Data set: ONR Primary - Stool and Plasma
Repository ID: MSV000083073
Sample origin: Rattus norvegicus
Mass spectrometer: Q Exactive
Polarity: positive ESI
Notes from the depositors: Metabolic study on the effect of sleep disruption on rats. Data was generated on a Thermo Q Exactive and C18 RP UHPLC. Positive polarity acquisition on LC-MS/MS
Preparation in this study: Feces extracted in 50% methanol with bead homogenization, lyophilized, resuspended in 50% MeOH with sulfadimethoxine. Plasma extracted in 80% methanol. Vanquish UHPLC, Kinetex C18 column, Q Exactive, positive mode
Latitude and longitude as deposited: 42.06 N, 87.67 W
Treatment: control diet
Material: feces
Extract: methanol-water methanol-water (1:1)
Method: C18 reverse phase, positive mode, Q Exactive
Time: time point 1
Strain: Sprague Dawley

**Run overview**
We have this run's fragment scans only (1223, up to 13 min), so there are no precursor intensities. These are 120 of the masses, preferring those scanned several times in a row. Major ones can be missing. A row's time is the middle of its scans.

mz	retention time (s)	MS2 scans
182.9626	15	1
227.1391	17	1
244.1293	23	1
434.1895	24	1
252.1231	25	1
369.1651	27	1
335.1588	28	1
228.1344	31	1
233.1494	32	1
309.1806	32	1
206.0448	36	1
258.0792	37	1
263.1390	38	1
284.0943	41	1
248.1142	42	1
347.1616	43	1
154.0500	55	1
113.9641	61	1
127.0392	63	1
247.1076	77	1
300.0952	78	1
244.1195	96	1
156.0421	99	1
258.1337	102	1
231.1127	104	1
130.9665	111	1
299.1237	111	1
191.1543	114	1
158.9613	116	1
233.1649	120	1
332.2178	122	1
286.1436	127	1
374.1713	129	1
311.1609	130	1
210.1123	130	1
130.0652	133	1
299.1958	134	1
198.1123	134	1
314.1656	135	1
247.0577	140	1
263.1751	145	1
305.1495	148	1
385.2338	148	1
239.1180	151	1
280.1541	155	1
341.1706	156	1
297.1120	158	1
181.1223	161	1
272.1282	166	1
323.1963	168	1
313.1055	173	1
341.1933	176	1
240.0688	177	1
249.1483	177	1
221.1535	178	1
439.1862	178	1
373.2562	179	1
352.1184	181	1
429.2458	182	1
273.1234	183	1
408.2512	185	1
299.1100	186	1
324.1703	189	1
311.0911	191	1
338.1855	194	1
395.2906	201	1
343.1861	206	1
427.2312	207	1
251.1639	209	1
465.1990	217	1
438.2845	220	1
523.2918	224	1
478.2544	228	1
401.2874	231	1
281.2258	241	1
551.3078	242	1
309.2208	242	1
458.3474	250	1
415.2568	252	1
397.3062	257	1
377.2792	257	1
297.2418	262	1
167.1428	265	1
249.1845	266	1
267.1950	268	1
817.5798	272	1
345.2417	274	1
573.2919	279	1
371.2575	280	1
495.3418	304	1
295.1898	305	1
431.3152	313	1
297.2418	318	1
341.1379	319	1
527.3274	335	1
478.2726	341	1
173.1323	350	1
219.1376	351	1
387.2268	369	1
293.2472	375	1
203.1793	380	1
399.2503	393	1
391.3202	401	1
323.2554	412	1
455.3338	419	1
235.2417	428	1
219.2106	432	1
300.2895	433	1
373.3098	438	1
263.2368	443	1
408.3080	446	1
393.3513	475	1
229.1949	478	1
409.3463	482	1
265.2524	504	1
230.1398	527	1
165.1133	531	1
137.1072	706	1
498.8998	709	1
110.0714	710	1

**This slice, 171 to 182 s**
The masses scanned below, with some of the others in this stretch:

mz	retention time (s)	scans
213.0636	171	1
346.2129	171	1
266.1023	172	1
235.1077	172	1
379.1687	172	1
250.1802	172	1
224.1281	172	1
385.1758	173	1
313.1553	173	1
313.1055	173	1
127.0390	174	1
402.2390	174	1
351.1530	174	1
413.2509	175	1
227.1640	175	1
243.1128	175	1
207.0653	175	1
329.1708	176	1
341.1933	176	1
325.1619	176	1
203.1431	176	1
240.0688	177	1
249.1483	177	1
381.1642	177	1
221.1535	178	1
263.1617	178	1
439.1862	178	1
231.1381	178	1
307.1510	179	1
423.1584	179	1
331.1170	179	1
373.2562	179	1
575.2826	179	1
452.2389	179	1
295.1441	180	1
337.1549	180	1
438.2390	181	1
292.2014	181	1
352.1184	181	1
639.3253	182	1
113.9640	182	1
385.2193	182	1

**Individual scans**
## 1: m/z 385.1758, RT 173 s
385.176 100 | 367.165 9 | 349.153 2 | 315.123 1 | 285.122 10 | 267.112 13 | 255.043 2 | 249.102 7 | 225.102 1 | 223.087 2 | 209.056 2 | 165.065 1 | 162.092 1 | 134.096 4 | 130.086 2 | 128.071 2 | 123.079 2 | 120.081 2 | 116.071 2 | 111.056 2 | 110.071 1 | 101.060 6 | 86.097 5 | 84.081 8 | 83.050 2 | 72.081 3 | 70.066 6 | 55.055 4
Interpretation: Fragments with one fitting formula: 134.096 C9H12N+, 130.086 C6H12NO2+, 128.071 C6H10NO2+, 120.081 C8H10N+, 116.071 C5H10NO2+, 111.056 C5H7N2O+, 110.071 C5H8N3+, 101.060 C5H9O2+, 86.097 C5H12N+, 84.081 C5H10N+, 83.050 C5H7O+, 72.081 C4H10N+, 70.066 C4H8N+, 55.055 C4H7+.

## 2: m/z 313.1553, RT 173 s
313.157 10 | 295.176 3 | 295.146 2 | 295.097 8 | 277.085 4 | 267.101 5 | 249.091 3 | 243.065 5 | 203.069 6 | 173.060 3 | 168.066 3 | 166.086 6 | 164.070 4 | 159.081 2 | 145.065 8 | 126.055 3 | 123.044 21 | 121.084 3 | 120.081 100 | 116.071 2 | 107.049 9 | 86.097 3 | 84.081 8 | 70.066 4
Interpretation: [M+H]+ of C18H20N2O3; probably Phe-Phe, NC(Cc1ccccc1)C(=O)NC(Cc1ccccc1)C(=O)O or a near isomer. Estimated probability 0.85. Class: Carboxylic acids and derivatives.
Peaks:
- 70.066 C4H8N+
- 84.081 C5H10N+
- 107.049 C7H7O+
- 120.081 C8H10N+
- 123.044 C7H7O2+
- 145.065 C10H9O+
- 164.070 C9H10NO2+
- 166.086 C9H12NO2+
- 313.157 precursor

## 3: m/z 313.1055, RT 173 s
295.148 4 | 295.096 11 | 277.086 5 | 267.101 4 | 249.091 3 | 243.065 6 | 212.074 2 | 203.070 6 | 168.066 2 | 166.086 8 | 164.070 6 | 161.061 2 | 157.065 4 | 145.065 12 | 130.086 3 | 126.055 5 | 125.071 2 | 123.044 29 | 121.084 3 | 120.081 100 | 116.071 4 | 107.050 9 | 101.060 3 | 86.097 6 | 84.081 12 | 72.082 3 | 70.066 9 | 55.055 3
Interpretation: Precursor loses H2O to 295.096. Fragments with one fitting formula: 123.044 C7H7O2+, 120.081 C8H10N+, 107.050 C7H7O+, 86.097 C5H12N+, 84.081 C5H10N+, 70.066 C4H8N+. Formula candidates: C10H21N2O7S+, score 0.13.

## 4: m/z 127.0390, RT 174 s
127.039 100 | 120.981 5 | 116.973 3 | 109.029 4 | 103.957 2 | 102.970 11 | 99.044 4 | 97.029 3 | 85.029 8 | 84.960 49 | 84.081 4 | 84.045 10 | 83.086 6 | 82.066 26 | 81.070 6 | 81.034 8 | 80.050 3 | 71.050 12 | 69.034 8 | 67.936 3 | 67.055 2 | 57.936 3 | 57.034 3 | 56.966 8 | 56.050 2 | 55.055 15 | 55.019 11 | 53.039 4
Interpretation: Ion formula C6H7O3+; adduct and structure open. This scan alone may not settle the call.

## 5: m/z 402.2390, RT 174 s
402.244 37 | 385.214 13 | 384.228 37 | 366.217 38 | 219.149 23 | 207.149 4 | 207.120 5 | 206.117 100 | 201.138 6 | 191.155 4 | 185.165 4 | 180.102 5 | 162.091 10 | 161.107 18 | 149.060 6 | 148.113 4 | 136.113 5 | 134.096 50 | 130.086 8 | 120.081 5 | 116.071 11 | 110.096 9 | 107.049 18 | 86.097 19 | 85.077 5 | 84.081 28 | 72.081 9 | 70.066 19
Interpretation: Precursor loses NH3 to 385.214, H2O to 384.228. Formula candidates: C22H32N3O4+, score 0.79. If right, neutral C22H31N3O4, [M+H]+. Assuming C22H32N3O4+: fragment formulas: 385.214 C22H29N2O4+, 384.228 C22H30N3O3+, 366.217 C22H28N3O2+, 219.149 C13H19N2O+, 207.149 C12H19N2O+, 206.117 C12H16NO2+, 191.155 C12H19N2+, 185.165 C10H21N2O+, 180.102 C10H14NO2+, 162.091 C10H12NO+, 161.107 C10H13N2+, 149.060 C9H9O2+, 148.113 C10H14N+, 136.113 C9H14N+, 134.096 C9H12N+, 130.086 C6H12NO2+, 120.081 C8H10N+, 116.071 C5H10NO2+, 110.096 C7H12N+, 107.049 C7H7O+, 86.097 C5H12N+, 85.077 C4H9N2+, 84.081 C5H10N+, 72.081 C4H10N+, 70.066 C4H8N+.

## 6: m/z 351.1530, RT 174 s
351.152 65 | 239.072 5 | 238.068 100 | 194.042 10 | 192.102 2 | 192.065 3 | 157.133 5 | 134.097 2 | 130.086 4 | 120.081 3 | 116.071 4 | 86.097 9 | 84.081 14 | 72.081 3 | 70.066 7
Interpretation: C15H24N2NaO6+; most likely C15H24N2O6 as [M+Na]+. No structure assigned. Estimated probability 0.81. Class: Carboxylic acids and derivatives. Another ion of the same compound would help confirm this.
Peaks:
- 70.066 C4H8N+
- 84.081 C5H10N+
- 86.097 C5H12N+
- 130.086 C6H12NO2+
- 157.133 C8H17N2O+
- 194.042 C7H9NNaO4+
- 238.068 C9H13NNaO5+
- 351.152 precursor

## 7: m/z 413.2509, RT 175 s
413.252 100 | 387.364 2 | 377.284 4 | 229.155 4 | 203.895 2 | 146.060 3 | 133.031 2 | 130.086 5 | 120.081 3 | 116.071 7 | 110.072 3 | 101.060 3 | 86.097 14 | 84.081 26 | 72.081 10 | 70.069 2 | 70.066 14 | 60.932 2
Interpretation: Fragments with one fitting formula: 130.086 C6H12NO2+, 120.081 C8H10N+, 116.071 C5H10NO2+, 110.072 C5H8N3+, 101.060 C5H9O2+, 86.097 C5H12N+, 84.081 C5H10N+, 72.081 C4H10N+, 70.066 C4H8N+. Formula candidates: C18H33N6O5+, score 0.15.

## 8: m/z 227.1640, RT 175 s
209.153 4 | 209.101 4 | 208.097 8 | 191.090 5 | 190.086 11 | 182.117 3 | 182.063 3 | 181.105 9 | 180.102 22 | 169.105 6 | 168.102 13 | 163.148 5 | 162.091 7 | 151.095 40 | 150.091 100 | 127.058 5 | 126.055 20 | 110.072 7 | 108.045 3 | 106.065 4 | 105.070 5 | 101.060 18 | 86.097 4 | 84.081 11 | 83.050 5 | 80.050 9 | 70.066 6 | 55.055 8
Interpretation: Fragments with one fitting formula: 101.060 C5H9O2+, 83.050 C5H7O+, 55.055 C4H7+.

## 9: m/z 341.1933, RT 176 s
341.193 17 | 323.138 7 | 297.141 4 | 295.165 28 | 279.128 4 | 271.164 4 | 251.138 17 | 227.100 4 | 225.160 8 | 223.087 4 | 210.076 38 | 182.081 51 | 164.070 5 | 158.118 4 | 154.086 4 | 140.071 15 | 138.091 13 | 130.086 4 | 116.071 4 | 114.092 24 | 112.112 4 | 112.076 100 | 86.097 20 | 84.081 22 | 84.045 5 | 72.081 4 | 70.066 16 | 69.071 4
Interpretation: Fragments with one fitting formula: 138.091 C8H12NO+, 114.092 C6H12NO+, 112.076 C6H10NO+, 86.097 C5H12N+, 84.081 C5H10N+, 70.066 C4H8N+.

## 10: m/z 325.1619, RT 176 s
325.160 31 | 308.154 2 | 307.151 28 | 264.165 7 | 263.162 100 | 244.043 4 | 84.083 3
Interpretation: Tentative composition C15H26NaO6+. Another ion of the same compound would help confirm this. Estimated probability 0.69.
Peaks:
- 263.162 C14H24NaO3+ loss of CH2O3
- 307.151 C15H24NaO5+ loss of H2O
- 325.160 precursor

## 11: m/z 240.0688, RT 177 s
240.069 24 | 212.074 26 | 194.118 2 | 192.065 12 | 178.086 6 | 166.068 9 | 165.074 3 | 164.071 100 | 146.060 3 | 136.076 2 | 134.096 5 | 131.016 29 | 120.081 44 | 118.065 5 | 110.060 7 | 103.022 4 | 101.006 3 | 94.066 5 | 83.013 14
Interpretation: Tentative composition C11H14NO3S+. Estimated probability 0.58.
Peaks:
- 83.013 C4H3O2+
- 94.066 C6H8N+
- 110.060 C6H8NO+
- 118.065 C8H8N+
- 120.081 C8H10N+
- 131.016 C5H7O2S+
- 134.096 C9H12N+
- 164.071 C9H10NO2+ loss of C2H4OS
- 166.068 C9H12NS+ loss of C2H2O3
- 178.086 C10H12NO2+ loss of CH2OS
- 192.065 C10H10NO3+ loss of CH4S
- 212.074 C10H14NO2S+ loss of CO
- 240.069 precursor
Possible structures for C11H13NO3S [M+H]+ (probability):
- CSCCC1C(=O)OCc2ccc(C=O)n21, p=0.10
- none of these, p=0.90

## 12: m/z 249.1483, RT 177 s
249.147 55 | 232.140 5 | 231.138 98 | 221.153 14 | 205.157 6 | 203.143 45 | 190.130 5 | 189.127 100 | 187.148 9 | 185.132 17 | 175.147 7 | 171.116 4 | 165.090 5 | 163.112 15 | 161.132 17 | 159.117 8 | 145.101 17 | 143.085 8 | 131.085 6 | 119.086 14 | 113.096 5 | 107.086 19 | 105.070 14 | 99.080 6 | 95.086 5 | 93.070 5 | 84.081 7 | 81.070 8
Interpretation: Formula C15H20O3, ion [M+H]+. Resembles Terrecyclic Acid (C=C1C(=O)CC2C3CCC(C(=O)O)C12CC3(C)C) but not peak for peak; possibly an isomer. Ambiguous: parthenolide (C=C1C(=O)OC2C1CCC(C)=CCCC1(C)OC21) fits too. Belongs to Prenol lipids.
Peaks:
- 93.070 C7H9+
- 95.086 C7H11+
- 105.070 C8H9+
- 107.086 C8H11+
- 119.086 C9H11+
- 131.085 C10H11+
- 143.085 C11H11+
- 145.101 C11H13+
- 159.117 C12H15+ loss of C3H6O3
- 161.132 C12H17+ loss of C3H4O3
- 165.090 C10H13O2+ loss of C5H8O
- 185.132 C14H17+ loss of CH2O2 + H2O
- 187.148 C14H19+ loss of CH2O3
- 189.127 C13H17O+ loss of C2H4O2
- 203.143 C14H19O+ loss of CH2O2
- 221.153 C14H21O2+ loss of CO
- 231.138 C15H19O2+ loss of H2O
- 249.147 precursor

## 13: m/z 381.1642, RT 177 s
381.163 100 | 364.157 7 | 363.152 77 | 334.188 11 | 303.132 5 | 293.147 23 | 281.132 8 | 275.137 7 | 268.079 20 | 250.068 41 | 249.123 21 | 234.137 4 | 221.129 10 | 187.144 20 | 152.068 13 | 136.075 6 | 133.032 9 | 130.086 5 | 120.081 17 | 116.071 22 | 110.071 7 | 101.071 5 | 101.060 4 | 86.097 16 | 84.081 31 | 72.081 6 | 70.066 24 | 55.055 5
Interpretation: Precursor loses C5H8O4 to 249.123. Fragments with one fitting formula: 130.086 C6H12NO2+, 120.081 C8H10N+, 116.071 C5H10NO2+, 110.071 C5H8N3+, 101.071 C4H9N2O+, 101.060 C5H9O2+, 86.097 C5H12N+, 84.081 C5H10N+, 72.081 C4H10N+, 70.066 C4H8N+.

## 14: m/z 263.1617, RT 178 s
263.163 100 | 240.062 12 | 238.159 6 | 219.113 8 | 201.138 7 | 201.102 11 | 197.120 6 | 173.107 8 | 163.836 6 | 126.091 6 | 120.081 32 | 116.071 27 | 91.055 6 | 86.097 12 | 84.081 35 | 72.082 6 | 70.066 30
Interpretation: Fragments with one fitting formula: 116.071 C5H10NO2+, 86.097 C5H12N+, 84.081 C5H10N+, 72.082 C4H10N+, 70.066 C4H8N+.

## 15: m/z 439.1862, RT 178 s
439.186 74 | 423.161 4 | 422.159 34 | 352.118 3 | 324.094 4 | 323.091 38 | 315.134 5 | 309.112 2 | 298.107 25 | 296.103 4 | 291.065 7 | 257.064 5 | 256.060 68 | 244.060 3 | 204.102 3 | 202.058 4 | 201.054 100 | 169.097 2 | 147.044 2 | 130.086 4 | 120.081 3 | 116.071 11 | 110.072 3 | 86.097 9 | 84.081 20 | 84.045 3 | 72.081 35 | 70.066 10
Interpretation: Tentative composition C24H27N2O6+. Estimated probability 0.88.
Peaks:
- 70.066 C4H8N+
- 72.081 C4H10N+
- 84.081 C5H10N+
- 86.097 C5H12N+
- 116.071 C5H10NO2+
- 201.054 C12H9O3+
- 256.060 C14H10NO4+
- 291.065 C18H11O4+
- 298.107 C17H16NO4+
- 315.134 C17H19N2O4+
- 323.091 C19H15O5+
- 422.159 C24H24NO6+ loss of NH3
- 439.186 precursor

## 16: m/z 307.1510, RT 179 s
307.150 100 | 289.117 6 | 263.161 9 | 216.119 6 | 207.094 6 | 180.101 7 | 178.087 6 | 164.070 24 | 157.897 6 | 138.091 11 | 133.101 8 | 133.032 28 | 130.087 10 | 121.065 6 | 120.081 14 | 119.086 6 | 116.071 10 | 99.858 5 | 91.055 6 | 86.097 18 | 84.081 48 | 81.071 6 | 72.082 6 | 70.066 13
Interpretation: Precursor loses CO2 to 263.161. Fragments with one fitting formula: 133.101 C10H13+, 130.087 C6H12NO2+, 121.065 C8H9O+, 119.086 C9H11+, 116.071 C5H10NO2+, 91.055 C7H7+, 86.097 C5H12N+, 84.081 C5H10N+, 81.071 C6H9+, 72.082 C4H10N+, 70.066 C4H8N+.

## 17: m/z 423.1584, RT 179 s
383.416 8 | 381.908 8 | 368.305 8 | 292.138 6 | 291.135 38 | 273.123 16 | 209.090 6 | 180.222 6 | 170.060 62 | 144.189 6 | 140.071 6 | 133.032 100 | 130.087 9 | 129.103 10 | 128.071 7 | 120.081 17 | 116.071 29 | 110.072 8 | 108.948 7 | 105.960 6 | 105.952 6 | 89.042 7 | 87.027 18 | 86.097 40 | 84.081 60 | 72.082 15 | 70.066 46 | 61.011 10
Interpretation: Fragments with one fitting formula: 140.071 C7H10NO2+, 130.087 C6H12NO2+, 129.103 C6H13N2O+, 128.071 C6H10NO2+, 120.081 C8H10N+, 116.071 C5H10NO2+, 86.097 C5H12N+, 84.081 C5H10N+, 72.082 C4H10N+. Formula candidates: C20H27N2O6S+, score 0.50.

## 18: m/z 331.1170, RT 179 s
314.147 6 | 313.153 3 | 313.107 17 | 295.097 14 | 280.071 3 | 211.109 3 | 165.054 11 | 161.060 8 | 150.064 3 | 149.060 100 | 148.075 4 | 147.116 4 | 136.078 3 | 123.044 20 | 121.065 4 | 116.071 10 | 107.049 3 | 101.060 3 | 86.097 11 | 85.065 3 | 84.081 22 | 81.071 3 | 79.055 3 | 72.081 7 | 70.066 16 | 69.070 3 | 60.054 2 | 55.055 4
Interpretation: Precursor loses H2O to 313.107, 2 H2O to 295.097. Fragments with one fitting formula: 123.044 C7H7O2+, 116.071 C5H10NO2+, 86.097 C5H12N+, 84.081 C5H10N+, 72.081 C4H10N+, 70.066 C4H8N+.

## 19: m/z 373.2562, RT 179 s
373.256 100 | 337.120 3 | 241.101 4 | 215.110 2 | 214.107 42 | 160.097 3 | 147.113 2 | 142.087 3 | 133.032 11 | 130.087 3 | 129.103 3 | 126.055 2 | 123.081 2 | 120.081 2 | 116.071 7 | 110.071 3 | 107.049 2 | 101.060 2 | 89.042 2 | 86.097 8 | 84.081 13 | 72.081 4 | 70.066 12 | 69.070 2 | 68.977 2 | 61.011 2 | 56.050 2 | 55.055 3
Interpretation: Tentative composition C16H33N6O4+. The call may need more than this one scan. Estimated probability 0.59.
Peaks:
- 55.055 C4H7+
- 69.070 C5H9+
- 70.066 C4H8N+
- 72.081 C4H10N+
- 84.081 C5H10N+
- 86.097 C5H12N+
- 101.060 C5H9O2+
- 107.049 C7H7O+
- 110.071 C5H8N3+
- 116.071 C5H10NO2+
- 120.081 C8H10N+
- 126.055 C6H8NO2+
- 129.103 C6H13N2O+
- 130.087 C6H12NO2+
- 142.087 C7H12NO2+
- 147.113 C6H15N2O2+
- 160.097 C7H14NO3+
- 214.107 C10H16NO4+
- 373.256 precursor
Possible structures for C16H32N6O4 [M+H]+ (probability):
- Arg-Val-Val, CC(C)C(NC(=O)C(NC(=O)C(N)CCCN=C(N)N)C(C)C)C(=O)O, p=0.27
- none of these, p=0.73

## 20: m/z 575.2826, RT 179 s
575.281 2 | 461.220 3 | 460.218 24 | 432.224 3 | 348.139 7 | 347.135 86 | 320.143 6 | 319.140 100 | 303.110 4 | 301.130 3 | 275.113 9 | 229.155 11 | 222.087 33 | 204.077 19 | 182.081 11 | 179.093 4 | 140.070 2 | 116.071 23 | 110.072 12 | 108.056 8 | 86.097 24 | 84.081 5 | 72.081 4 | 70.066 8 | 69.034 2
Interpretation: Tentative composition C27H39N6O8+. The call may need more than this one scan. Estimated probability 0.64.
Peaks:
- 70.066 C4H8N+
- 84.081 C5H10N+
- 86.097 C5H12N+
- 108.056 C5H6N3+
- 110.072 C5H8N3+
- 116.071 C5H10NO2+
- 179.093 C8H11N4O+
- 182.081 C9H12NO3+
- 204.077 C10H10N3O2+
- 222.087 C10H12N3O3+
- 229.155 C11H21N2O3+
- 275.113 C12H19O7+
- 303.110 C14H15N4O4+
- 347.135 C16H19N4O5+
- 460.218 C22H30N5O6+
- 575.281 precursor
Possible structures for C27H38N6O8 [M+H]+ (probability):
- O=C1CCC(C(=O)NCC(=O)N2CCCC2C(=O)N2CCCC2C(=O)N2CCCC2C(=O)N2CCCC2C(=O)O)N1 (in silico), p=0.10
- none of these, p=0.90

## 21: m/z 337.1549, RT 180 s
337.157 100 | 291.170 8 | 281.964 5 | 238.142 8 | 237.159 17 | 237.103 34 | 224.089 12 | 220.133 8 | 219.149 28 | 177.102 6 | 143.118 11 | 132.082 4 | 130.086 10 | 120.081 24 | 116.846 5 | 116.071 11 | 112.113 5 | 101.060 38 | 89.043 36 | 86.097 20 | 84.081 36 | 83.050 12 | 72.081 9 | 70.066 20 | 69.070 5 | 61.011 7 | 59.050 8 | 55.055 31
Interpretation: Fragments with one fitting formula: 143.118 C7H15N2O+, 120.081 C8H10N+, 116.071 C5H10NO2+, 101.060 C5H9O2+, 86.097 C5H12N+, 84.081 C5H10N+, 83.050 C5H7O+, 72.081 C4H10N+, 70.066 C4H8N+, 69.070 C5H9+, 59.050 C3H7O+, 55.055 C4H7+.

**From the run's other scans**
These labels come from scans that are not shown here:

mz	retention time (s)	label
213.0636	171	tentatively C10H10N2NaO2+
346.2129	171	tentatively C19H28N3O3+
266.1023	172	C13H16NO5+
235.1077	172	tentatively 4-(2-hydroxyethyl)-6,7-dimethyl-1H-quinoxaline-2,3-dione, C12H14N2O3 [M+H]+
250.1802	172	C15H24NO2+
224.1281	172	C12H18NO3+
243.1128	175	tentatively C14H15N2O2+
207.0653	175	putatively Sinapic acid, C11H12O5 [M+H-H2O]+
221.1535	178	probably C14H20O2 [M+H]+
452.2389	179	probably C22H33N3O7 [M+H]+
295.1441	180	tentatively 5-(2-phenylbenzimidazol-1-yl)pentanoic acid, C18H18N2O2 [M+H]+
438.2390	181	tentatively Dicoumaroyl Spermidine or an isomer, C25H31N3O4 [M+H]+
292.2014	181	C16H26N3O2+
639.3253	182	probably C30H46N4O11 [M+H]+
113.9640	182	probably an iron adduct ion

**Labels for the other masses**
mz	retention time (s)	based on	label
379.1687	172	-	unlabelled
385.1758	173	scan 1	unlabelled
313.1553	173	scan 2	likely Phe-Phe or an isomer, C18H20N2O3 [M+H]+
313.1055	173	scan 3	unlabelled
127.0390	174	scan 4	probably C6H7O3+
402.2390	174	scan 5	unlabelled
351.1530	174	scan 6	probably C15H24N2O6 [M+Na]+
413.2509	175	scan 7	unlabelled
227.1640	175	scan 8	unlabelled
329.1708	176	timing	probably [M+H]+ of the molecule that gives 351.1530 (C15H24N2O6)
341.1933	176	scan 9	unlabelled
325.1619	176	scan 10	tentatively C15H26NaO6+
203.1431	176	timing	probably [M+H-H2O]+ of the molecule that gives 221.1535 (C14H20O2)
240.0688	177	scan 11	tentatively C11H14NO3S+
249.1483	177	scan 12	tentatively Terrecyclic Acid or an isomer, C15H20O3 [M+H]+
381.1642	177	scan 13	unlabelled
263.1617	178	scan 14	unlabelled
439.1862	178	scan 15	tentatively C24H27N2O6+
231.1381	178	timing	probably [M+H-H2O]+ of the molecule that gives 249.1483 (tentatively Terrecyclic Acid or an isomer)
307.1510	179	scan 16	unlabelled
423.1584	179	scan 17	unlabelled
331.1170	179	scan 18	unlabelled
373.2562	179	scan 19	tentatively C16H33N6O4+
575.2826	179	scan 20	tentatively C27H39N6O8+
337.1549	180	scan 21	unlabelled
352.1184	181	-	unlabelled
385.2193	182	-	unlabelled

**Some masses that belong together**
- At 174 s, 2 masses probably come from one molecule, C15H24N2O6: 351.1530 [M+Na]+ and 329.1708 [M+H]+.
- At 177 s, 2 masses probably come from one molecule, tentatively Terrecyclic Acid or an isomer (C15H20O3): 249.1483 [M+H]+ and 231.1381 [M+H-H2O]+.
- At 178 s, 2 masses probably come from one molecule, C14H20O2: 221.1535 [M+H]+ and 203.1431 [M+H-H2O]+.